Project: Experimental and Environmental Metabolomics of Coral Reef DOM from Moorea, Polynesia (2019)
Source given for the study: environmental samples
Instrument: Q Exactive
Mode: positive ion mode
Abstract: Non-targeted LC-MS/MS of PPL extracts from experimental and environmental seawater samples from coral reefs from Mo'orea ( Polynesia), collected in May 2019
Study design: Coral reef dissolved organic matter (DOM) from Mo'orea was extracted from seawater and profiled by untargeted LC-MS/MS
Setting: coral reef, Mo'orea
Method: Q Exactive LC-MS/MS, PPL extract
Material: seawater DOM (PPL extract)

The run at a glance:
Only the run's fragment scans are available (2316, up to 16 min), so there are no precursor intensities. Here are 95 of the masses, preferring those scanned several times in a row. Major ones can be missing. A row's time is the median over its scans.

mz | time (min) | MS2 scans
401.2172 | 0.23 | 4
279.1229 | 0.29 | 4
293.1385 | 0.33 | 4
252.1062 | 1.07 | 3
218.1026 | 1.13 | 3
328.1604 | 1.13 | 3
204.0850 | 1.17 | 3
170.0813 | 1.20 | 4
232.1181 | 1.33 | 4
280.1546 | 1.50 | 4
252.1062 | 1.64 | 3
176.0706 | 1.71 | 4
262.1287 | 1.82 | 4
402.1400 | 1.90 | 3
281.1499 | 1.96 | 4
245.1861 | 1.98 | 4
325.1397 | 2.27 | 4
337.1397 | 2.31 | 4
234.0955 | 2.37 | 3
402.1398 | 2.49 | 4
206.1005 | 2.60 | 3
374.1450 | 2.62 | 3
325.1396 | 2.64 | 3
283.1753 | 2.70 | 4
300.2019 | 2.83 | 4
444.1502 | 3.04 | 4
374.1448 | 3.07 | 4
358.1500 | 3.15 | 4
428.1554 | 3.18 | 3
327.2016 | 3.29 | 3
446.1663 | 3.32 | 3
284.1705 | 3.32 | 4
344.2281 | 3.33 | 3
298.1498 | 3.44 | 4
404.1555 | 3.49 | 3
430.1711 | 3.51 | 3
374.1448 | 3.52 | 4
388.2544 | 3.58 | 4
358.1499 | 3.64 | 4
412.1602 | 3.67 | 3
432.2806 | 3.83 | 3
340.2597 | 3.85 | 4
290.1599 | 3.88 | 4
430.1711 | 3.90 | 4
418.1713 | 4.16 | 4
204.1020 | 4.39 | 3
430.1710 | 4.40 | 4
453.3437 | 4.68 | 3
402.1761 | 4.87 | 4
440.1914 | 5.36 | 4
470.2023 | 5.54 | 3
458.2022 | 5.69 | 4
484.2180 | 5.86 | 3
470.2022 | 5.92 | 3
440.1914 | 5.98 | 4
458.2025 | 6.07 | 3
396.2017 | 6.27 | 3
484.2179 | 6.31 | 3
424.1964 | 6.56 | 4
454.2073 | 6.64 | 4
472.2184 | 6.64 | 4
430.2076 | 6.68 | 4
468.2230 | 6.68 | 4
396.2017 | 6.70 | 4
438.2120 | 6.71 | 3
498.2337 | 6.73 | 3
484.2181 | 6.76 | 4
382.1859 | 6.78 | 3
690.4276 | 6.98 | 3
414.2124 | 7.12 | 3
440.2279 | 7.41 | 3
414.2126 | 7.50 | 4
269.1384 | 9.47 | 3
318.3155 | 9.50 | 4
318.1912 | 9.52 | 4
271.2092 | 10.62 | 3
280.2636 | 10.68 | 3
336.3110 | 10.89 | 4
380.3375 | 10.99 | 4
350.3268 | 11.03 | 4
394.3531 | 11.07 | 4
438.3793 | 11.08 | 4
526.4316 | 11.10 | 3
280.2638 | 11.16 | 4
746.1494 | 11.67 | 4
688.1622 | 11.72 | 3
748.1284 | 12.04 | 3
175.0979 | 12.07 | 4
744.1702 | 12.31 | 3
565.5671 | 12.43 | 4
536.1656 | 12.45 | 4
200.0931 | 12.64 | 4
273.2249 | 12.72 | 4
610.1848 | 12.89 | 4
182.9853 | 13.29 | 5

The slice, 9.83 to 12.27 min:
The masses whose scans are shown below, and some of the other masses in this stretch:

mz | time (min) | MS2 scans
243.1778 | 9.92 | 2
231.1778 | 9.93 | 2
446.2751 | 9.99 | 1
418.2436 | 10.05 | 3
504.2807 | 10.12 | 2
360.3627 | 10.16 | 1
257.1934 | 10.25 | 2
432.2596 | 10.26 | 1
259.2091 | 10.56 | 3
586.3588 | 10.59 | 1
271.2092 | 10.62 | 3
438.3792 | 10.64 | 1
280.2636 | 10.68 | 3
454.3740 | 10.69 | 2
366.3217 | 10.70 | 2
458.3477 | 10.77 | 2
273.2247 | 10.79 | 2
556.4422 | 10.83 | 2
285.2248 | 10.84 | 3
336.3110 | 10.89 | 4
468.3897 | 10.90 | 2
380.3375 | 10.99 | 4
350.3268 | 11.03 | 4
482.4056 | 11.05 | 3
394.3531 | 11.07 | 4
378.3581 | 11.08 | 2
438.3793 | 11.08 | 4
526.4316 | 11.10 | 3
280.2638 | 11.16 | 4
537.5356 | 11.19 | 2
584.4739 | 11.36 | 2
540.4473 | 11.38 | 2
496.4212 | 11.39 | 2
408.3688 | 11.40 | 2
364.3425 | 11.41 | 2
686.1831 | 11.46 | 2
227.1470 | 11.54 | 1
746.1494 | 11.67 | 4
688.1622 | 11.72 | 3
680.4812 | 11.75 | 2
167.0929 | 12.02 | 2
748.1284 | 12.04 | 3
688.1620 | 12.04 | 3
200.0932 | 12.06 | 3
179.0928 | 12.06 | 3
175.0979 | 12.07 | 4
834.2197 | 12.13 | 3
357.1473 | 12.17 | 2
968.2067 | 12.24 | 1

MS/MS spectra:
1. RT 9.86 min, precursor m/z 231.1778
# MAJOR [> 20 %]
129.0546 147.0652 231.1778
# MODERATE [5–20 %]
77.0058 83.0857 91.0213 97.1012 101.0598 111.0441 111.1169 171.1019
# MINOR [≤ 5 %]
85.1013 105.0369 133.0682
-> Ion formula C13H27OS+; adduct and structure open. A better scan would help confirm this.

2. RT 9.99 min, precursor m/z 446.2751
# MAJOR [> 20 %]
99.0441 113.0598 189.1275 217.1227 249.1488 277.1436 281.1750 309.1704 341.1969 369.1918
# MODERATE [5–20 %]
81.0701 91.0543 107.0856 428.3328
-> Likely formula C22H36O8 ([M+NH4]+, ion C22H40NO8+). A better scan would help confirm this.
Peaks:
  81.0701: C6H9+
  91.0543: C7H7+
  99.0441: C5H7O2+
  107.0856: C8H11+
  113.0598: C6H9O2+
  189.1275: C13H17O+
  217.1227: C14H17O2+
  281.1750: C16H25O4+
  341.1969: C18H29O6+
  369.1918: C19H29O7+

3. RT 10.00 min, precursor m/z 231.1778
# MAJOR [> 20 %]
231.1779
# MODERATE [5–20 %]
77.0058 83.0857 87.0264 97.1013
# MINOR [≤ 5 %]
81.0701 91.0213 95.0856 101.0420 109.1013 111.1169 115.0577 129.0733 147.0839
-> Likely formula C13H26OS ([M+H]+, ion C13H27OS+).
Peaks:
  77.0058: C2H5OS+
  81.0701: C6H9+
  83.0857: C6H11+
  87.0264: C4H7S+
  91.0213: C3H7OS+
  95.0856: C7H11+
  97.1013: C7H13+
  101.0420: C5H9S+
  109.1013: C8H13+
  111.1169: C8H15+
  115.0577: C6H11S+
  129.0733: C7H13S+
  147.0839: C7H15OS+
  231.1779: C13H27OS+ (precursor)

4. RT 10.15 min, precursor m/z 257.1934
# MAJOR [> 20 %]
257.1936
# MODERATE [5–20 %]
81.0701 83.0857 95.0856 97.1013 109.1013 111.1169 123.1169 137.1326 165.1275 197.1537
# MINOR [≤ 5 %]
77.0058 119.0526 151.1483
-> Likely formula C15H28OS ([M+H]+, ion C15H29OS+).
Peaks:
  77.0058: C2H5OS+
  81.0701: C6H9+
  83.0857: C6H11+
  95.0856: C7H11+
  97.1013: C7H13+
  109.1013: C8H13+
  111.1169: C8H15+
  119.0526: C5H11OS+
  123.1169: C9H15+
  137.1326: C10H17+
  151.1483: C11H19+
  165.1275: C11H17O+
  257.1936: C15H29OS+ (precursor)

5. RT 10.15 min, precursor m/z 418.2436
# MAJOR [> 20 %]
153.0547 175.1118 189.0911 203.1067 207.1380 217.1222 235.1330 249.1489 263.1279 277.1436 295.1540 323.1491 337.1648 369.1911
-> Likely formula C20H32O8 ([M+NH4]+, ion C20H36NO8+).
Peaks:
  153.0547: C8H9O3+
  175.1118: C12H15O+
  189.0911: C12H13O2+
  203.1067: C13H15O2+
  207.1380: C13H19O2+
  217.1222: C14H17O2+
  323.1491: C17H23O6+
  337.1648: C18H25O6+
  369.1911: C19H29O7+

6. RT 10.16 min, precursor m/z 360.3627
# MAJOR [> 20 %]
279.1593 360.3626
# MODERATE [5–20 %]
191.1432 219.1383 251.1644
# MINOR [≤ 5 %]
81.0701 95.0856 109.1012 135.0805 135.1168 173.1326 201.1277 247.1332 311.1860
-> Ion formula C25H46N+; adduct and structure open. A better scan would help confirm this.

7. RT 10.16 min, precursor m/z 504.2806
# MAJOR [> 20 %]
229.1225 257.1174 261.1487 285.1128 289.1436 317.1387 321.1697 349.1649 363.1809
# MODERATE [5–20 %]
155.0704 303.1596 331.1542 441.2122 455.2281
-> Ion formula C24H42NO10+; adduct and structure open. A better scan would help confirm this. Much of the strong signal is not assigned to this ion.

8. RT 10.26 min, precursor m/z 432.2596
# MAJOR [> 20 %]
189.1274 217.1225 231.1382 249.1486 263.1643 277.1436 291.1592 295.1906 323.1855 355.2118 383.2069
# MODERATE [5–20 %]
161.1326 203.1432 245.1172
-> Best ion formula, uncertain: C21H38NO8+.
Peaks:
  161.1326: C12H17+
  189.1274: C13H17O+
  203.1432: C14H19O+
  217.1225: C14H17O2+
  231.1382: C15H19O2+
  295.1906: C17H27O4+
  323.1855: C18H27O5+
  355.2118: C19H31O6+
  383.2069: C20H31O7+

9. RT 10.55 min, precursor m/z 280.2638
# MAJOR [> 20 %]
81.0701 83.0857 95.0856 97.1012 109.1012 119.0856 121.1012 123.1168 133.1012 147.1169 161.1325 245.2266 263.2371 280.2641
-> Ion formula C18H34NO+; adduct and structure open. Class: Fatty Acyls.
Peaks:
  81.0701: C6H9+
  83.0857: C6H11+
  95.0856: C7H11+
  97.1012: C7H13+
  109.1012: C8H13+
  119.0856: C9H11+
  121.1012: C9H13+
  123.1168: C9H15+
  133.1012: C10H13+
  147.1169: C11H15+
  245.2266: C18H29+
  263.2371: C18H31O+
  280.2641: C18H34NO+ (precursor)

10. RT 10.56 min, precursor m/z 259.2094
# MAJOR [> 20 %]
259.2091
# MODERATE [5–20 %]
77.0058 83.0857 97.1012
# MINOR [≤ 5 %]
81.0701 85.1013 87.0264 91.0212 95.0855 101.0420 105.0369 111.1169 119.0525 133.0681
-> Likely formula C15H30OS ([M+H]+, ion C15H31OS+).
Peaks:
  77.0058: C2H5OS+
  81.0701: C6H9+
  83.0857: C6H11+
  85.1013: C6H13+
  87.0264: C4H7S+
  91.0212: C3H7OS+
  95.0855: C7H11+
  97.1012: C7H13+
  101.0420: C5H9S+
  105.0369: C4H9OS+
  111.1169: C8H15+
  119.0525: C5H11OS+
  133.0681: C6H13OS+
  259.2091: C15H31OS+ (precursor)

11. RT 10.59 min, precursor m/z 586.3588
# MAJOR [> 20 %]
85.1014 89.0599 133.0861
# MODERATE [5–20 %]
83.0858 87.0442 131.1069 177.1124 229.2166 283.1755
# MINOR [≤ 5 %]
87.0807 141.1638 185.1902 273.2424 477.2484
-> Best ion formula, uncertain: C30H52NO10+.
Peaks:
  83.0858: C6H11+
  85.1014: C6H13+
  87.0442: C4H7O2+
  87.0807: C5H11O+
  89.0599: C4H9O2+
  131.1069: C7H15O2+
  133.0861: C6H13O3+
  177.1124: C8H17O4+
  185.1902: C12H25O+
  229.2166: C14H29O2+
  283.1755: C12H27O7+

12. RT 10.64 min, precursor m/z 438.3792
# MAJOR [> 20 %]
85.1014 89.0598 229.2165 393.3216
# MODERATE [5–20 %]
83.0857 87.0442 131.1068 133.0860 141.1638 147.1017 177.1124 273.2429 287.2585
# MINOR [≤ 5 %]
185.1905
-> Likely formula C23H48O6 ([M+NH4]+, ion C23H52NO6+). Class: Organooxygen compounds.
Peaks:
  83.0857: C6H11+
  85.1014: C6H13+
  87.0442: C4H7O2+
  131.1068: C7H15O2+
  141.1638: C10H21+
  147.1017: C7H15O3+
  185.1905: C12H25O+
  229.2165: C14H29O2+
  393.3216: C21H45O6+

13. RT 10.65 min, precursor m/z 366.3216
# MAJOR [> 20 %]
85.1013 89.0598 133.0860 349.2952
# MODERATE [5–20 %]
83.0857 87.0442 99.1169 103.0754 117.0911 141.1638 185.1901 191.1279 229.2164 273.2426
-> Likely formula C19H40O5 ([M+NH4]+, ion C19H44NO5+). Class: Organooxygen compounds.
Peaks:
  83.0857: C6H11+
  85.1013: C6H13+
  87.0442: C4H7O2+
  99.1169: C7H15+
  103.0754: C5H11O2+
  117.0911: C6H13O2+
  141.1638: C10H21+
  185.1901: C12H25O+
  191.1279: C9H19O4+
  273.2426: C16H33O3+
  349.2952: C19H41O5+

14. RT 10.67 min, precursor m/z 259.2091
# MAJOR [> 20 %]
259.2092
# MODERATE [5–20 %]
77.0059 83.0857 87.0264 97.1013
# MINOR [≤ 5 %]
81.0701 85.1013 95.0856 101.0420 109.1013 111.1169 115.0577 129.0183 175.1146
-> Likely formula C15H30OS ([M+H]+, ion C15H31OS+).
Peaks:
  77.0059: C2H5OS+
  81.0701: C6H9+
  83.0857: C6H11+
  85.1013: C6H13+
  87.0264: C4H7S+
  95.0856: C7H11+
  97.1013: C7H13+
  101.0420: C5H9S+
  109.1013: C8H13+
  111.1169: C8H15+
  115.0577: C6H11S+
  175.1146: C9H19OS+
  259.2092: C15H31OS+ (precursor)

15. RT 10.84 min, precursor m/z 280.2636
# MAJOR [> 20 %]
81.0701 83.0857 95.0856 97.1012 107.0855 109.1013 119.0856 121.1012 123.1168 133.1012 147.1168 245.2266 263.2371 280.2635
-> Ion formula C18H34NO+; adduct and structure open. Class: Fatty Acyls.
Peaks:
  81.0701: C6H9+
  83.0857: C6H11+
  95.0856: C7H11+
  97.1012: C7H13+
  107.0855: C8H11+
  109.1013: C8H13+
  119.0856: C9H11+
  121.1012: C9H13+
  123.1168: C9H15+
  133.1012: C10H13+
  147.1168: C11H15+
  245.2266: C18H29+
  263.2371: C18H31O+
  280.2635: C18H34NO+ (precursor)

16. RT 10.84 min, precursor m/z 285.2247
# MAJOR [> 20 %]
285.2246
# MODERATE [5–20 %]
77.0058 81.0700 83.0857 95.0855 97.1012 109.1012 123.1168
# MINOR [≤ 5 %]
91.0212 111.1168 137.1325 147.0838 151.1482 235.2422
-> Likely formula C17H32OS ([M+H]+, ion C17H33OS+).
Peaks:
  77.0058: C2H5OS+
  81.0700: C6H9+
  83.0857: C6H11+
  91.0212: C3H7OS+
  95.0855: C7H11+
  97.1012: C7H13+
  109.1012: C8H13+
  111.1168: C8H15+
  123.1168: C9H15+
  137.1325: C10H17+
  147.0838: C7H15OS+
  151.1482: C11H19+
  235.2422: C17H31+
  285.2246: C17H33OS+ (precursor)

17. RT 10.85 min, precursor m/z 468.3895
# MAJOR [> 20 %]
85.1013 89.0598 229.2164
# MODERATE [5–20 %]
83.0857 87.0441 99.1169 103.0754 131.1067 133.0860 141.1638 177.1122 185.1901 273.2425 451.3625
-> Likely formula C24H50O7 ([M+NH4]+, ion C24H54NO7+). Class: Organooxygen compounds.
Peaks:
  83.0857: C6H11+
  85.1013: C6H13+
  87.0441: C4H7O2+
  99.1169: C7H15+
  103.0754: C5H11O2+
  131.1067: C7H15O2+
  141.1638: C10H21+
  185.1901: C12H25O+
  229.2164: C14H29O2+
  451.3625: C24H51O7+

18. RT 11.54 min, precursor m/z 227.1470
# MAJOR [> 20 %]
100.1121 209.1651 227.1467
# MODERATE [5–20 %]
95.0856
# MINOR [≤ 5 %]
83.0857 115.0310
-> Small ions: 100.1121 C6H14N+, 95.0856 C7H11+.

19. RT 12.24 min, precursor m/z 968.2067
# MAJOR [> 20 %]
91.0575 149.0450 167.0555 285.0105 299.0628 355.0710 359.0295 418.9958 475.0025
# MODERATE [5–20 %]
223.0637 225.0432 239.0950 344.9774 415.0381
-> Likely siloxane background ion.

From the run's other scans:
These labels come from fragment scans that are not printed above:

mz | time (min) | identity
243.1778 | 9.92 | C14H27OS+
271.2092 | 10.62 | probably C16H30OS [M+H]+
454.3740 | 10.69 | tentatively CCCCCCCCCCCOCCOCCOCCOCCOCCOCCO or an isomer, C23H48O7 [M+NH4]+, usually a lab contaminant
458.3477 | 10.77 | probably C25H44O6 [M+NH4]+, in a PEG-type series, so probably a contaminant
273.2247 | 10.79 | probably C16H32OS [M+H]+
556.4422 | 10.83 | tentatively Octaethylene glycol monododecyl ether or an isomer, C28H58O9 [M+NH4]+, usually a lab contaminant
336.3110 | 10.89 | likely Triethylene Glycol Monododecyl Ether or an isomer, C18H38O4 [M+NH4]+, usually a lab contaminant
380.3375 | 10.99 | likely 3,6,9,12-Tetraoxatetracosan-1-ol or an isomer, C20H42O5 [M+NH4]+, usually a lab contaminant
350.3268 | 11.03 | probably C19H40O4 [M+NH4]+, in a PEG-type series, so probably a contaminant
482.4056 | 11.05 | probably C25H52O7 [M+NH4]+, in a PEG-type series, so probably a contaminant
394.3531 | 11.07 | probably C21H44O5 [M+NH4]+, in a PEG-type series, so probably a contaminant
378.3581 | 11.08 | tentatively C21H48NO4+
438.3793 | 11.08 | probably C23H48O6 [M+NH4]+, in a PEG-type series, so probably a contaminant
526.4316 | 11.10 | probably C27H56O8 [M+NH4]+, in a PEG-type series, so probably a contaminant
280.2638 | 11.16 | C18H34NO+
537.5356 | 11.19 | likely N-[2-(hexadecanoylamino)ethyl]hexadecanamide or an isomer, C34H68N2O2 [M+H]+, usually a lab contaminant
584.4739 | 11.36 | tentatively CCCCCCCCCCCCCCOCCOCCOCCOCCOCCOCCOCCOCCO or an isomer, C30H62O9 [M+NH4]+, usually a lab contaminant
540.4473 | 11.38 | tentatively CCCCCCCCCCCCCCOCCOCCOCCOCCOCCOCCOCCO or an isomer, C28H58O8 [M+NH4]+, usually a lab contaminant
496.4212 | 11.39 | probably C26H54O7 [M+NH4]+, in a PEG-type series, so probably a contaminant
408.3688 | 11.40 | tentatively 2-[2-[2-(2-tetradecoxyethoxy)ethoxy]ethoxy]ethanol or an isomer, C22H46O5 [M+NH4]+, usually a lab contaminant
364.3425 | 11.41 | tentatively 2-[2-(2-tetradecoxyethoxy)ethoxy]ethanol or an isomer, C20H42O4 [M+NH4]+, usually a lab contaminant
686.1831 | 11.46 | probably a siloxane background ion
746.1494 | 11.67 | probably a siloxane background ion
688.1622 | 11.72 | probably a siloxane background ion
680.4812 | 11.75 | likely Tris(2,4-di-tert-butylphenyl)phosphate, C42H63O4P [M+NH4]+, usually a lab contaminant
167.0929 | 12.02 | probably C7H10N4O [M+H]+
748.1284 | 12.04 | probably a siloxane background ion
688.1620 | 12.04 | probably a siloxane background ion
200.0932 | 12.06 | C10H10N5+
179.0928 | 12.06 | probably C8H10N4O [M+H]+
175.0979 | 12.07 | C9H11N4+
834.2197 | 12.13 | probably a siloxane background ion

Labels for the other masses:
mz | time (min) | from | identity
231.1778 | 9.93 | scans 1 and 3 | probably C13H26OS [M+H]+
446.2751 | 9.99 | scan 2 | probably C22H36O8 [M+NH4]+
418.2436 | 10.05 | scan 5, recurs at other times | probably C20H32O8 [M+NH4]+ (perhaps background, or a peak's tail)
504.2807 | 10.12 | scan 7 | probably C24H42NO10+ (the spectrum may be mixed)
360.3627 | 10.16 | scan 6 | probably C25H46N+
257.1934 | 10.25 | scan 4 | probably C15H28OS [M+H]+
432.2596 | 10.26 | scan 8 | tentatively C21H38NO8+
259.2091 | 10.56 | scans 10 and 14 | probably C15H30OS [M+H]+
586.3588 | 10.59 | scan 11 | tentatively C30H52NO10+
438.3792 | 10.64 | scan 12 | probably C23H48O6 [M+NH4]+, in a PEG-type series, so probably a contaminant
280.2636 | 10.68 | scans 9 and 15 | C18H34NO+
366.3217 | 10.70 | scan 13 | probably C19H40O5 [M+NH4]+, in a PEG-type series, so probably a contaminant
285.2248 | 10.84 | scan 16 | probably C17H32OS [M+H]+
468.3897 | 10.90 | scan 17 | probably C24H50O7 [M+NH4]+, in a PEG-type series, so probably a contaminant
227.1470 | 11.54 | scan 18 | not assigned
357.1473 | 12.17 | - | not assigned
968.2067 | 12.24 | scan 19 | probably a siloxane background ion